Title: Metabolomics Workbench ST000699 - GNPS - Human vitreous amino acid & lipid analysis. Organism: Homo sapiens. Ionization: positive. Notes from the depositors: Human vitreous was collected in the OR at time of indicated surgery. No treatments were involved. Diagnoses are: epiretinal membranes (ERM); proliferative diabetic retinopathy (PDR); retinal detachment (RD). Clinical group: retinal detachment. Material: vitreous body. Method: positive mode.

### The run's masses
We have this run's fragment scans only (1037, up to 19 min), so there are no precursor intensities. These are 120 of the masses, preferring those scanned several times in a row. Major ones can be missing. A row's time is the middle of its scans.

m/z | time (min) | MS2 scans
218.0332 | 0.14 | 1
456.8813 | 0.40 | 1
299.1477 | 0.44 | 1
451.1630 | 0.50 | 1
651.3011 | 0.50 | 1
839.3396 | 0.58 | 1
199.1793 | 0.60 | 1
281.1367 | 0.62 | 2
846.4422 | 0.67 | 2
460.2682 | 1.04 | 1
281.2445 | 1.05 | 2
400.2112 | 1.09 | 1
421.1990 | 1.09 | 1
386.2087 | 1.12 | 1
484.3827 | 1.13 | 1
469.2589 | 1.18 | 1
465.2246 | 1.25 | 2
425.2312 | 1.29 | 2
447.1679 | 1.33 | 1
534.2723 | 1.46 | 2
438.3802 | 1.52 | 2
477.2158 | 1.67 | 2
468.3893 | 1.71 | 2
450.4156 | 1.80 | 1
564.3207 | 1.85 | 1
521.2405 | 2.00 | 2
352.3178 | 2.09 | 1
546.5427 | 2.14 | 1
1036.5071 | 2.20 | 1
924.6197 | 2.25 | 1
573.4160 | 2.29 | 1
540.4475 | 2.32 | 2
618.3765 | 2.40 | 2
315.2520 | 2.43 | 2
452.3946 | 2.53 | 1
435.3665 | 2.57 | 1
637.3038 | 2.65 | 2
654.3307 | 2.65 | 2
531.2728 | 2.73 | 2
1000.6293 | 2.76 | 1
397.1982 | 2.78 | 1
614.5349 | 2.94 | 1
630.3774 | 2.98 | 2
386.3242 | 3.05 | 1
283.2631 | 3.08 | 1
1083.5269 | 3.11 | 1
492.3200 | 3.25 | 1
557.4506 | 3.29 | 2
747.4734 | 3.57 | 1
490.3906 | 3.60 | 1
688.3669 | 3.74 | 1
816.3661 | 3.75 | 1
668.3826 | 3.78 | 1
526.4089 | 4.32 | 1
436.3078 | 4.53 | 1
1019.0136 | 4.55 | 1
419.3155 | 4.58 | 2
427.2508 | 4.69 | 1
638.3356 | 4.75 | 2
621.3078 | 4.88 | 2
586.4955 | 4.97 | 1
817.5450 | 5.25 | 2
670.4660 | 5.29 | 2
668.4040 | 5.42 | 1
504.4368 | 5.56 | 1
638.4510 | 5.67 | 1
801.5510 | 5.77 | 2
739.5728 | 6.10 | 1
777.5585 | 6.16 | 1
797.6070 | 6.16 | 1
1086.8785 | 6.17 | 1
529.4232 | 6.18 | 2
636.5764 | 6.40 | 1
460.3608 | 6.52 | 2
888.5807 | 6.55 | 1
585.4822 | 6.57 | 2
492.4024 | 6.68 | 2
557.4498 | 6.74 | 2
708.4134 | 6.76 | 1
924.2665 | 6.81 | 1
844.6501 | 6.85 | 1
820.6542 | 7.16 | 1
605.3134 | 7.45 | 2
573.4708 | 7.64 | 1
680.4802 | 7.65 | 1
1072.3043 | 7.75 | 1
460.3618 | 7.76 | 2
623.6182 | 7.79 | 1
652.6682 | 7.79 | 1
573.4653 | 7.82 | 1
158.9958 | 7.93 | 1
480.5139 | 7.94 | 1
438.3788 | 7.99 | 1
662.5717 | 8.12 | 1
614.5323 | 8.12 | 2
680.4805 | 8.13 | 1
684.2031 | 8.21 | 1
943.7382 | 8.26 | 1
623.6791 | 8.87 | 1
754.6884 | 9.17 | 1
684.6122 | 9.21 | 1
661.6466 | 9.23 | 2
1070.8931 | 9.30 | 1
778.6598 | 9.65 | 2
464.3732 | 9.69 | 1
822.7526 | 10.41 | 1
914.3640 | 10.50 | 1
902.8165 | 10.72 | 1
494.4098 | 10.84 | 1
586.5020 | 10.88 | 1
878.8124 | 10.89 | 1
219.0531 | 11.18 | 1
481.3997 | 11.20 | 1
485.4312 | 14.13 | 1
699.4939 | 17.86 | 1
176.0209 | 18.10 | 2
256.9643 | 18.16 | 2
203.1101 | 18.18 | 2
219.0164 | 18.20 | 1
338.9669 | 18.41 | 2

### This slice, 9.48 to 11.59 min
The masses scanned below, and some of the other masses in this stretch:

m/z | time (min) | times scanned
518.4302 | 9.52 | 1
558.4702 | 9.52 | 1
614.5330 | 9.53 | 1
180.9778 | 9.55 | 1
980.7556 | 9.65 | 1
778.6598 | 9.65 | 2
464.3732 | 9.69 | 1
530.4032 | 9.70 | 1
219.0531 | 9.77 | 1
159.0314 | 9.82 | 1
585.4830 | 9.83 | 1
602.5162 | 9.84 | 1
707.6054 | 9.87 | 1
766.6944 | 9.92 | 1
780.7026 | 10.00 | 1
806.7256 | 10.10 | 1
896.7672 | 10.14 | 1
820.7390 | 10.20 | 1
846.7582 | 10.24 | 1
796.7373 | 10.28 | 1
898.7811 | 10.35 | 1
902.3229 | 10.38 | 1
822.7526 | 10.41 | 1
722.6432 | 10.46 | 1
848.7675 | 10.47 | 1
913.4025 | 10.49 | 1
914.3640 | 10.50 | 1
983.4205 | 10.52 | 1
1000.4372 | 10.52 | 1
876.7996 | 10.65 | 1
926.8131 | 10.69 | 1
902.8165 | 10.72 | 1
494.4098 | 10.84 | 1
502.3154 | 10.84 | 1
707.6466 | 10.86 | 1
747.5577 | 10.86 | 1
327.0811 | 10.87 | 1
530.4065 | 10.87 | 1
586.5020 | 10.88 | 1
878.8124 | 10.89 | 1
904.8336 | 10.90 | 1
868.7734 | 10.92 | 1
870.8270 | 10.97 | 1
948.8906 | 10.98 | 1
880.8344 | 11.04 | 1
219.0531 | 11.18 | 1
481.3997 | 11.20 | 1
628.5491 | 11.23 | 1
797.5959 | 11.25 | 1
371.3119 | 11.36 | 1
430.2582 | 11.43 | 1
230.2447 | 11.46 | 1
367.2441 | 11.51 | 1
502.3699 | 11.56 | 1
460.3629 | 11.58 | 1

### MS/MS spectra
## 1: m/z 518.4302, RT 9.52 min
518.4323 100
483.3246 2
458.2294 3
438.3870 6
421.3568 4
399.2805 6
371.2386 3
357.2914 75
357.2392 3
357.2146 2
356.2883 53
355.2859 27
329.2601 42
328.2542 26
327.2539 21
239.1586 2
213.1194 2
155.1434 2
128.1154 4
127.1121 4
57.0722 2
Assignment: Ranked ion formulas (unconfirmed): C31H56N3O3+, score 0.73. Top candidate: [M+H]+ of C31H55N3O3. If C31H56N3O3+: peaks explained: 438.3870 C29H48N3+, 421.3568 C29H45N2+, 357.2914 C23H37N2O+, 356.2883 C19H38N3O3+, 329.2601 C21H33N2O+, 127.1121 C8H15O+.

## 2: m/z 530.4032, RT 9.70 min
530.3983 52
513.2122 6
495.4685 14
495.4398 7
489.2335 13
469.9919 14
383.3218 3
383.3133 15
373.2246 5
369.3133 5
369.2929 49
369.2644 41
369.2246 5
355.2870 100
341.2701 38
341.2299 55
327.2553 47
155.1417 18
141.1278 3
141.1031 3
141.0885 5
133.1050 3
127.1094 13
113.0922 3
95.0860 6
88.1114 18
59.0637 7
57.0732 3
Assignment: By mass alone: 95.0860 C7H11+, 88.1114 C5H14N+.

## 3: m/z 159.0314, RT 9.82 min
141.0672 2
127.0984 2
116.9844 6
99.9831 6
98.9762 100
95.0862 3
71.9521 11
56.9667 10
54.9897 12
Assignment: Likely inorganic or metal-containing ion. Confidence 0.80.

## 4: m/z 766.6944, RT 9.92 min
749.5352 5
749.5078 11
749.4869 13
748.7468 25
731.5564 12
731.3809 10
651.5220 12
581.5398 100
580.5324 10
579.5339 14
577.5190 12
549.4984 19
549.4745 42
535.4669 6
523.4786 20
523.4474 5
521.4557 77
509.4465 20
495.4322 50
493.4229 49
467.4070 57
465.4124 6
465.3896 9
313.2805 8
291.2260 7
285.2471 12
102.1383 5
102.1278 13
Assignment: Best ion formula, uncertain: C47H92NO6+. Confidence 0.86. Class: Glycerolipids.
Fragment ions:
- 465.3896: C29H53O4+
- 467.4070: C29H55O4+
- 493.4229: C31H57O4+
- 521.4557: C33H61O4+
- 535.4669: C34H63O4+
- 577.5190: C37H69O4+ (loss of C10H23NO2)
- 579.5339: C37H71O4+ (loss of C10H21NO2)
- 580.5324: C36H70NO4+ (loss of C11H22O2)

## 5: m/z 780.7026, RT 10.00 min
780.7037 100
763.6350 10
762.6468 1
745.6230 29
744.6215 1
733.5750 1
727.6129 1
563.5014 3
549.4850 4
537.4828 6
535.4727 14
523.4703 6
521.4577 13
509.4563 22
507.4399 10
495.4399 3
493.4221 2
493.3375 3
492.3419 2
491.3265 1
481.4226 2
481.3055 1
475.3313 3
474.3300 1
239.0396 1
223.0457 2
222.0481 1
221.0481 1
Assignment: Level 3: TG 45:1 | C48H90O6 | [M+NH4]+.
Fragment ions:
- 481.4226: C30H57O4+
- 493.4221: C31H57O4+
- 495.4399: C31H59O4+
- 507.4399: C32H59O4+
- 509.4563: C32H61O4+
- 521.4577: C33H61O4+
- 523.4703: C33H63O4+
- 535.4727: C34H63O4+
- 537.4828: C34H65O4+
- 549.4850: C35H65O4+
- 563.5014: C36H67O4+
- 780.7037: C48H94NO6+ precursor

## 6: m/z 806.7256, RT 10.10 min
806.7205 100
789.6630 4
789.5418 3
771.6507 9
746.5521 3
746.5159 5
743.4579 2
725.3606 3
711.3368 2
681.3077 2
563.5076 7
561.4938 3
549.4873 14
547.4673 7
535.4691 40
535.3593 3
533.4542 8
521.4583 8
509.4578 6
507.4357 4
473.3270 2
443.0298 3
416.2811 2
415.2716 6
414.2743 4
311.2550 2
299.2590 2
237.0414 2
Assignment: Level 3: TG 47:2 | C50H92O6 | [M+NH4]+.
Fragment ions:
- 299.2590: C18H35O3+
- 509.4578: C32H61O4+
- 521.4583: C33H61O4+
- 533.4542: C34H61O4+
- 535.4691: C34H63O4+
- 547.4673: C35H63O4+
- 549.4873: C35H65O4+
- 563.5076: C36H67O4+
- 806.7205: C50H96NO6+ precursor

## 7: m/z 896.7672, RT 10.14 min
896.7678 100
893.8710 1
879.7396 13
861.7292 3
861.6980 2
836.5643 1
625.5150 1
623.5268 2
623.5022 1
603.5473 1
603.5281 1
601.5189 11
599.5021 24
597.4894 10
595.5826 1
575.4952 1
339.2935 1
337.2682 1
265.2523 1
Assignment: Lipid: TG 54:6 (C57H98O6, [M+NH4]+). Only the total of carbons and double bonds is known.
Fragment ions:
- 597.4894: C39H65O4+
- 599.5021: C39H67O4+
- 601.5189: C39H69O4+
- 603.5473: C43H71O+
- 623.5268: C38H71O6+
- 625.5150: C41H69O4+
- 861.7292: C57H97O5+ (loss of H2O + NH3)
- 879.7396: C57H99O6+ (loss of NH3)
- 896.7678: C57H102NO6+ precursor

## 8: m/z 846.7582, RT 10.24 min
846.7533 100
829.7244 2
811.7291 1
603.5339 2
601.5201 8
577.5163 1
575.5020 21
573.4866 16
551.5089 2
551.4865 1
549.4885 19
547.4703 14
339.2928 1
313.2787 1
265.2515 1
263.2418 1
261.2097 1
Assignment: Ion C53H100NO6+, likely [M+NH4]+ of C53H96O6; structure open. Confidence 1.00.
Fragment ions:
- 547.4703: C35H63O4+
- 549.4885: C35H65O4+
- 573.4866: C37H65O4+
- 575.5020: C37H67O4+
- 577.5163: C37H69O4+
- 601.5201: C39H69O4+
- 603.5339: C39H71O4+
- 829.7244: C53H97O6+ (loss of NH3)
- 846.7533: C53H100NO6+ precursor

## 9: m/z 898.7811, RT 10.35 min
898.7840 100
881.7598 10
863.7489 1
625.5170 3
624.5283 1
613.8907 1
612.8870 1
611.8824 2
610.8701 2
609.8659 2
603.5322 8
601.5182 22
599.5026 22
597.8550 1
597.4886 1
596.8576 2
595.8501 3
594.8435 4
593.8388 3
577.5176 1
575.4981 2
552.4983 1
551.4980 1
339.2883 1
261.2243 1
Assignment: triacylglycerol; TG 54:5; C57H100O6; [M+NH4]+.
Fragment ions:
- 575.4981: C37H67O4+
- 577.5176: C37H69O4+
- 597.4886: C39H65O4+
- 599.5026: C39H67O4+
- 601.5182: C39H69O4+
- 603.5322: C39H71O4+
- 625.5170: C41H69O4+
- 863.7489: C57H99O5+ (loss of H2O + NH3)
- 881.7598: C57H101O6+ (loss of NH3)
- 898.7840: C57H104NO6+ precursor

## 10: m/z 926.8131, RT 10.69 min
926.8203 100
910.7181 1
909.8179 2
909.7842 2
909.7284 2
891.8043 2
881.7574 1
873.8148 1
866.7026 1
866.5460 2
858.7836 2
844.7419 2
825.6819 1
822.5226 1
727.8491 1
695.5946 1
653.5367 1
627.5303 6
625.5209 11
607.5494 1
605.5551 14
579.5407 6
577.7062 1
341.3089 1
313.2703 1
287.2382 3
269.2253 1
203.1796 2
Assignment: The ion is C59H108NO6+. Confidence 0.99.
Fragment ions:
- 203.1796: C15H23+
- 269.2253: C20H29+
- 287.2382: C20H31O+
- 605.5551: C39H73O4+
- 607.5494: C42H71O2+
- 625.5209: C41H69O4+
- 627.5303: C41H71O4+
- 695.5946: C46H79O4+
- 844.7419: C53H98NO6+ (loss of C6H10)
- 881.7574: C57H101O6+ (loss of C2H7N)
- 909.7842: C59H105O6+ (loss of NH3)
- 926.8203: C59H108NO6+ precursor

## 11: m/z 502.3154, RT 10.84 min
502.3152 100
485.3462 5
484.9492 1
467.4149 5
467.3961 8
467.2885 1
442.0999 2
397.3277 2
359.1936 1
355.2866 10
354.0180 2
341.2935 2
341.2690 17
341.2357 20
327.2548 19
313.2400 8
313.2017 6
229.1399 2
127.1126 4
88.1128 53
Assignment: By mass alone: 127.1126 C8H15O+, 88.1128 C5H14N+.

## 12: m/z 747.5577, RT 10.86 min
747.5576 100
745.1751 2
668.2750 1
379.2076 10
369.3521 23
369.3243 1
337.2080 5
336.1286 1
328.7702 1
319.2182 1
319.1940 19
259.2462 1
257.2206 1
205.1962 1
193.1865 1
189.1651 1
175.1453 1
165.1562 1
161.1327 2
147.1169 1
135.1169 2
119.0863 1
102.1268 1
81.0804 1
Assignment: By mass alone: 161.1327 C12H17+, 135.1169 C10H15+.

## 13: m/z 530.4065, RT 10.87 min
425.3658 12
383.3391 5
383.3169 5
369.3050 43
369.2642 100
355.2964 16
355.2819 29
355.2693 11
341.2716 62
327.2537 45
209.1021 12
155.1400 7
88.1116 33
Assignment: Best ion formula, uncertain: C29H56NO7+. Confidence 0.74.
Fragment ions:
- 209.1021: C8H17O6+
- 327.2537: C19H35O4+
- 355.2819: C21H39O4+ (loss of C8H17NO3)
- 369.2642: C21H37O5+ (loss of C8H19NO2)
- 383.3169: C23H43O4+ (loss of C6H13NO3)
- 425.3658: C26H49O4+ (loss of C3H7NO3)

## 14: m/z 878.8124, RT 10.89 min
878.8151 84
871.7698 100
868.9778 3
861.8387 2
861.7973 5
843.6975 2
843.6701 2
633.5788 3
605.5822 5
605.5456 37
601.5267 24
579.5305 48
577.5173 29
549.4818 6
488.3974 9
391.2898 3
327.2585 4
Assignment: The ion is C55H108NO6+. Confidence 0.99. Class: Glycerolipids.
Fragment ions:
- 488.3974: C27H54NO6+
- 577.5173: C37H69O4+
- 579.5305: C37H71O4+
- 605.5456: C39H73O4+
- 605.5822: C40H77O3+
- 861.7973: C55H105O6+ (loss of NH3)
- 878.8151: C55H108NO6+ precursor

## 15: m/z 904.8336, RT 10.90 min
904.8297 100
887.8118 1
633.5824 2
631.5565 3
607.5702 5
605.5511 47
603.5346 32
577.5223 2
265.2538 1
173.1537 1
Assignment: Lipid: TG 54:2 (C57H106O6, [M+NH4]+). Only the total of carbons and double bonds is known.
Fragment ions:
- 603.5346: C39H71O4+
- 605.5511: C39H73O4+
- 607.5702: C39H75O4+
- 633.5824: C41H77O4+
- 904.8297: C57H110NO6+ precursor

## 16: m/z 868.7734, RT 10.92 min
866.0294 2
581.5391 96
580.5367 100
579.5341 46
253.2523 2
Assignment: Best ion formula, uncertain: C53H103O8+. The selected precursor is its M+1 isotope peak.

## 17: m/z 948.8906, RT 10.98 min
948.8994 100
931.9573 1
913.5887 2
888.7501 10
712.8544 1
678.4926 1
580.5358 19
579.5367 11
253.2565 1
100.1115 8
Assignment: Best ion formula, uncertain: C60H118NO6+. This scan alone may not settle the call.

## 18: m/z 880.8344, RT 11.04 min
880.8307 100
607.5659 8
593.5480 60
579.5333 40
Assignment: Ion C55H110NO6+, likely [M+NH4]+ of C55H106O6; structure open. Confidence 1.00.
Fragment ions:
- 579.5333: C37H71O4+
- 593.5480: C38H73O4+
- 607.5659: C39H75O4+
- 880.8307: C55H110NO6+ precursor

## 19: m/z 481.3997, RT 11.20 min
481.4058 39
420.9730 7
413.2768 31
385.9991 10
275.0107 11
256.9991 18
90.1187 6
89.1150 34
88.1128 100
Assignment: Best ion formula, uncertain: C28H53N2O4+. Another ion of the same compound would help confirm this. Confidence 0.55.
Fragment ions:
- 88.1128: C5H14N+

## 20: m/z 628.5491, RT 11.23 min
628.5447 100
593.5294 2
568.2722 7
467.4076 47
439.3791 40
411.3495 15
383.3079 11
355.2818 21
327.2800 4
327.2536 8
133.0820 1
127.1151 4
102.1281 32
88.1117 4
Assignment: The ion is C37H74NO6+. Confidence 1.00. Class: Glycerolipids.
Fragment ions:
- 327.2536: C19H35O4+
- 355.2818: C21H39O4+
- 411.3495: C25H47O4+
- 439.3791: C27H51O4+ (loss of C10H23NO2)
- 467.4076: C29H55O4+ (loss of C8H19NO2)
- 628.5447: C37H74NO6+ precursor

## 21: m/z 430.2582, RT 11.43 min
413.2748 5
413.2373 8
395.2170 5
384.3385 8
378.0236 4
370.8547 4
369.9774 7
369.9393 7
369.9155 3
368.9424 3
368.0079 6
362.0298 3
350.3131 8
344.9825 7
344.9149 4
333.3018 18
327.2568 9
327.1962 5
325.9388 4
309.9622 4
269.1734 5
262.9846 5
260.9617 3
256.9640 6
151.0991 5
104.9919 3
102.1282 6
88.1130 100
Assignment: By mass alone: 102.1282 C6H16N+, 88.1130 C5H14N+. Ranked ion formulas (unconfirmed): C25H36NO5+, score 0.10.

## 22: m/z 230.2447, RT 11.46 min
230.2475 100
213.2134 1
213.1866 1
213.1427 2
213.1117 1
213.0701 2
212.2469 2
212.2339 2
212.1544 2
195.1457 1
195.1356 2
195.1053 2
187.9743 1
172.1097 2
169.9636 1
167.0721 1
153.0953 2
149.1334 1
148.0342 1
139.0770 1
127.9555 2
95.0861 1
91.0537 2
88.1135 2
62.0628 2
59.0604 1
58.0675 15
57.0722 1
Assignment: Losses from the precursor: H2O to 212.2339.

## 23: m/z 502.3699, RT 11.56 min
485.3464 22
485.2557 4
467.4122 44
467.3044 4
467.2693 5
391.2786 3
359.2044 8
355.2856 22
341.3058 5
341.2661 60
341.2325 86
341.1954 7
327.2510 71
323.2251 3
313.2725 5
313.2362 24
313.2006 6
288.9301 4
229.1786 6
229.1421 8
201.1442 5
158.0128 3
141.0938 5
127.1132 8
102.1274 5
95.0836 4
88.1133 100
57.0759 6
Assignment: Losses from the precursor: NH3 to 485.3464. By mass alone: 102.1274 C6H16N+, 88.1133 C5H14N+. Ranked ion formulas (unconfirmed): C27H52NO7+, score 0.28.

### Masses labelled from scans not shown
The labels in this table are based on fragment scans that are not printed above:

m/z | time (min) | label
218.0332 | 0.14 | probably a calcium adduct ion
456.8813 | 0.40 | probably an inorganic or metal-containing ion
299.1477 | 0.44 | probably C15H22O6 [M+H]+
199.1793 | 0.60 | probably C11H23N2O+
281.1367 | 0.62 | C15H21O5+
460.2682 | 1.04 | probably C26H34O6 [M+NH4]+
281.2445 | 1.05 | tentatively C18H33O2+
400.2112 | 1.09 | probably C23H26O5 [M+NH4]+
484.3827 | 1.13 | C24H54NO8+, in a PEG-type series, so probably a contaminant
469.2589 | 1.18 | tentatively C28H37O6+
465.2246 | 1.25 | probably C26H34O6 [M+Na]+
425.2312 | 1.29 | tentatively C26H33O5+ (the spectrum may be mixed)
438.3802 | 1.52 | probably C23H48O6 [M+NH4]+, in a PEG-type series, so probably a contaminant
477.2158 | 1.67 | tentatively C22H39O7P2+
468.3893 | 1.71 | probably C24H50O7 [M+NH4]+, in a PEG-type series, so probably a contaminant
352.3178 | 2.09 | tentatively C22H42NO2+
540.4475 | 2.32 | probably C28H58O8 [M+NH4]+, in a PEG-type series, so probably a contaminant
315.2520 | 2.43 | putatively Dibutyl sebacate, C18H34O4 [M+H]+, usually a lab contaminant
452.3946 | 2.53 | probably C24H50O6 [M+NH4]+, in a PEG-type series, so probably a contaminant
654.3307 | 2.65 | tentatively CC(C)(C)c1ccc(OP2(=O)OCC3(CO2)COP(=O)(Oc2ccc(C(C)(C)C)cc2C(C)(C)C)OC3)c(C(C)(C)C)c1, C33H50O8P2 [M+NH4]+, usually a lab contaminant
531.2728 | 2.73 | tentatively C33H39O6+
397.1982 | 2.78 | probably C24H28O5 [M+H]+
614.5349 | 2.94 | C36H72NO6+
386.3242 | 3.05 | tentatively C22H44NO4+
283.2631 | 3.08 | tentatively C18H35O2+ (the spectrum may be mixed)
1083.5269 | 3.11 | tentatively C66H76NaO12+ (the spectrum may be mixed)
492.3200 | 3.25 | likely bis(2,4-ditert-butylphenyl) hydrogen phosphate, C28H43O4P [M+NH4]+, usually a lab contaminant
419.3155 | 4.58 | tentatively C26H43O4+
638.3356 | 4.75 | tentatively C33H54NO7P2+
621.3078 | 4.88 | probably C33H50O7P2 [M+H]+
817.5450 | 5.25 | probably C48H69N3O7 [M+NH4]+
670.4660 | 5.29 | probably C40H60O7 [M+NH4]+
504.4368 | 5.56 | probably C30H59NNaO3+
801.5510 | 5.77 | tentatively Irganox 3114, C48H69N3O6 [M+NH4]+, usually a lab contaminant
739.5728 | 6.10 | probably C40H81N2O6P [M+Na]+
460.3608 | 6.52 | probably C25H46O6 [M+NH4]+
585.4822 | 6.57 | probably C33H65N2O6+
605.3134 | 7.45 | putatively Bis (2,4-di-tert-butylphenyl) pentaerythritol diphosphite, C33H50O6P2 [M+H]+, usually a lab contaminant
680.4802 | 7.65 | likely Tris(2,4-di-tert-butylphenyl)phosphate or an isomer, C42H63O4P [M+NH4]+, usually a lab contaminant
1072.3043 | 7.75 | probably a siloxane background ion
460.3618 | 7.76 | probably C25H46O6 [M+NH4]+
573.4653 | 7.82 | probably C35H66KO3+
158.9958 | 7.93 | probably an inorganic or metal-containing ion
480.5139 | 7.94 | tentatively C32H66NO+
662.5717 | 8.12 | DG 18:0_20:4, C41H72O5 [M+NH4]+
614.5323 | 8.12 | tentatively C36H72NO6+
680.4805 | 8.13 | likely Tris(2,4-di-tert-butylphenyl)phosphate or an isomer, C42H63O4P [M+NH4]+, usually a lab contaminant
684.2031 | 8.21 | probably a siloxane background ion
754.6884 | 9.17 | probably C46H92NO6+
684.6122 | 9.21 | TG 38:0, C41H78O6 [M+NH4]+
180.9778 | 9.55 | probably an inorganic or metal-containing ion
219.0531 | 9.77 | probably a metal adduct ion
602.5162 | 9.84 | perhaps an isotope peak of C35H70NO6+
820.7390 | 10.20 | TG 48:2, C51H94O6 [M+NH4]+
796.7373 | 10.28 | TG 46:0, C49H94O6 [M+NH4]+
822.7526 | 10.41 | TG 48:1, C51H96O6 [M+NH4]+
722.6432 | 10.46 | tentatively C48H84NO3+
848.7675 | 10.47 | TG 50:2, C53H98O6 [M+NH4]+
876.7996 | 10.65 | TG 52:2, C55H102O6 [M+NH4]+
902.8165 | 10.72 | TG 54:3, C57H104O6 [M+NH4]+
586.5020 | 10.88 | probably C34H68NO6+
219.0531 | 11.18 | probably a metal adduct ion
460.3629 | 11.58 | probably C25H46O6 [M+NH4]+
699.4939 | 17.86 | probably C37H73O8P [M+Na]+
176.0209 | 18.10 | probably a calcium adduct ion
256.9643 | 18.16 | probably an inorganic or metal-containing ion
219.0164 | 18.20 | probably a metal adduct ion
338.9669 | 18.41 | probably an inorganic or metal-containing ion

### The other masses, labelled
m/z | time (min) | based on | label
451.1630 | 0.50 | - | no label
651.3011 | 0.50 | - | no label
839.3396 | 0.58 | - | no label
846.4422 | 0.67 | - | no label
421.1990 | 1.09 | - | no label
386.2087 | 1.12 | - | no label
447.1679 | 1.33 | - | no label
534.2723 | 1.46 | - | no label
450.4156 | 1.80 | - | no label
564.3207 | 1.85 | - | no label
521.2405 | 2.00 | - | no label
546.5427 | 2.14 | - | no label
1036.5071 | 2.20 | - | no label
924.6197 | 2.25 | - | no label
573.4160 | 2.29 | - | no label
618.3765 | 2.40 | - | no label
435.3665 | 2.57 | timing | probably [M+H]+ of the molecule that gives 452.3946 (C24H50O6), in a PEG-type series, so probably a contaminant
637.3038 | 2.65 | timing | probably [M+H]+ of the molecule that gives 654.3307 (C33H50O8P2), usually a lab contaminant
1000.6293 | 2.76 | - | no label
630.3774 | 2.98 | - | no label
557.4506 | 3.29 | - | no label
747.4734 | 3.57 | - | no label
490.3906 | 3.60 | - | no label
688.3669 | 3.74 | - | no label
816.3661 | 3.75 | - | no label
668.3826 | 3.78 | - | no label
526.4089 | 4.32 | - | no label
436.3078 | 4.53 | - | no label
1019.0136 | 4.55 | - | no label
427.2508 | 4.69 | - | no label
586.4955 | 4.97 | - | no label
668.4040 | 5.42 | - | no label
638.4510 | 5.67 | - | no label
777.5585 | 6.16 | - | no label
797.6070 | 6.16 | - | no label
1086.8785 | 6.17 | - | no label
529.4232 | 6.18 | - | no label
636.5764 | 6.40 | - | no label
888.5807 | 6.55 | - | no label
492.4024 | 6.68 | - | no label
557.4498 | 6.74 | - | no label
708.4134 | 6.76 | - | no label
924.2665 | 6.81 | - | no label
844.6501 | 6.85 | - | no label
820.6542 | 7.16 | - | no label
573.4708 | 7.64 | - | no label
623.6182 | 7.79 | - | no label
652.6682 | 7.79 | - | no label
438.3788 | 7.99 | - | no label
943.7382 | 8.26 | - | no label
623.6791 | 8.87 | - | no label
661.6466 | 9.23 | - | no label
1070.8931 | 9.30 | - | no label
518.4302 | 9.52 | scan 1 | no label
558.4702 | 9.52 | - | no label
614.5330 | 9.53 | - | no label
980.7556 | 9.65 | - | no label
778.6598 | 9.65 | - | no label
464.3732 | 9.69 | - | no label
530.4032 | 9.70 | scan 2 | no label
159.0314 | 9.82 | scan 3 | probably an inorganic or metal-containing ion
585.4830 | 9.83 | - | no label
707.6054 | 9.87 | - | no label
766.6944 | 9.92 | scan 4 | tentatively C47H92NO6+
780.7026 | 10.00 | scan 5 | TG 45:1, C48H90O6 [M+NH4]+
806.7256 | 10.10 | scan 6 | TG 47:2, C50H92O6 [M+NH4]+
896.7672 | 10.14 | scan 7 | TG 54:6, C57H98O6 [M+NH4]+
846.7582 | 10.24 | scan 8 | probably C53H96O6 [M+NH4]+
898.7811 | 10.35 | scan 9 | TG 54:5, C57H100O6 [M+NH4]+
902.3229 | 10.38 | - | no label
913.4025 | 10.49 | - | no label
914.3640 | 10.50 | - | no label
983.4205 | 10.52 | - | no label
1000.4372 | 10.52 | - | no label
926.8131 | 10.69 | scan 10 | C59H108NO6+
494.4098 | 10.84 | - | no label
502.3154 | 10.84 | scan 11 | no label
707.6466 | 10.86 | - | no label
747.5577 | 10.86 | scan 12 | no label
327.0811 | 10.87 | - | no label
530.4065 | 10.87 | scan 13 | tentatively C29H56NO7+
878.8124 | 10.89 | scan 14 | C55H108NO6+
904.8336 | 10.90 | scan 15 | TG 54:2, C57H106O6 [M+NH4]+
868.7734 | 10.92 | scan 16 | perhaps an isotope peak of C53H103O8+
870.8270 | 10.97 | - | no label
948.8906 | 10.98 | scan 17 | tentatively C60H118NO6+
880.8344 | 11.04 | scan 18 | probably C55H106O6 [M+NH4]+
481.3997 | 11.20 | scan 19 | tentatively C28H53N2O4+
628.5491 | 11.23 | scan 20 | C37H74NO6+
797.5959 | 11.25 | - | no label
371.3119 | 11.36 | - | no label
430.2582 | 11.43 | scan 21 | no label
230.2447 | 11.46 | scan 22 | no label
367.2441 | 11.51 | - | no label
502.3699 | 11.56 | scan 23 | no label
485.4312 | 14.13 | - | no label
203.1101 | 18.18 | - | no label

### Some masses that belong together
- At 2.53 min, 2 masses probably come from one molecule, C24H50O6, in a PEG-type series, so probably a contaminant: 452.3946 [M+NH4]+ and 435.3665 [M+H]+.
- At 2.65 min, 2 masses probably come from one molecule, tentatively CC(C)(C)c1ccc(OP2(=O)OCC3(CO2)COP(=O)(Oc2ccc(C(C)(C)C)cc2C(C)(C)C)OC3)c(C(C)(C)C)c1 (C33H50O8P2), usually a lab contaminant: 654.3307 [M+NH4]+ and 637.3038 [M+H]+.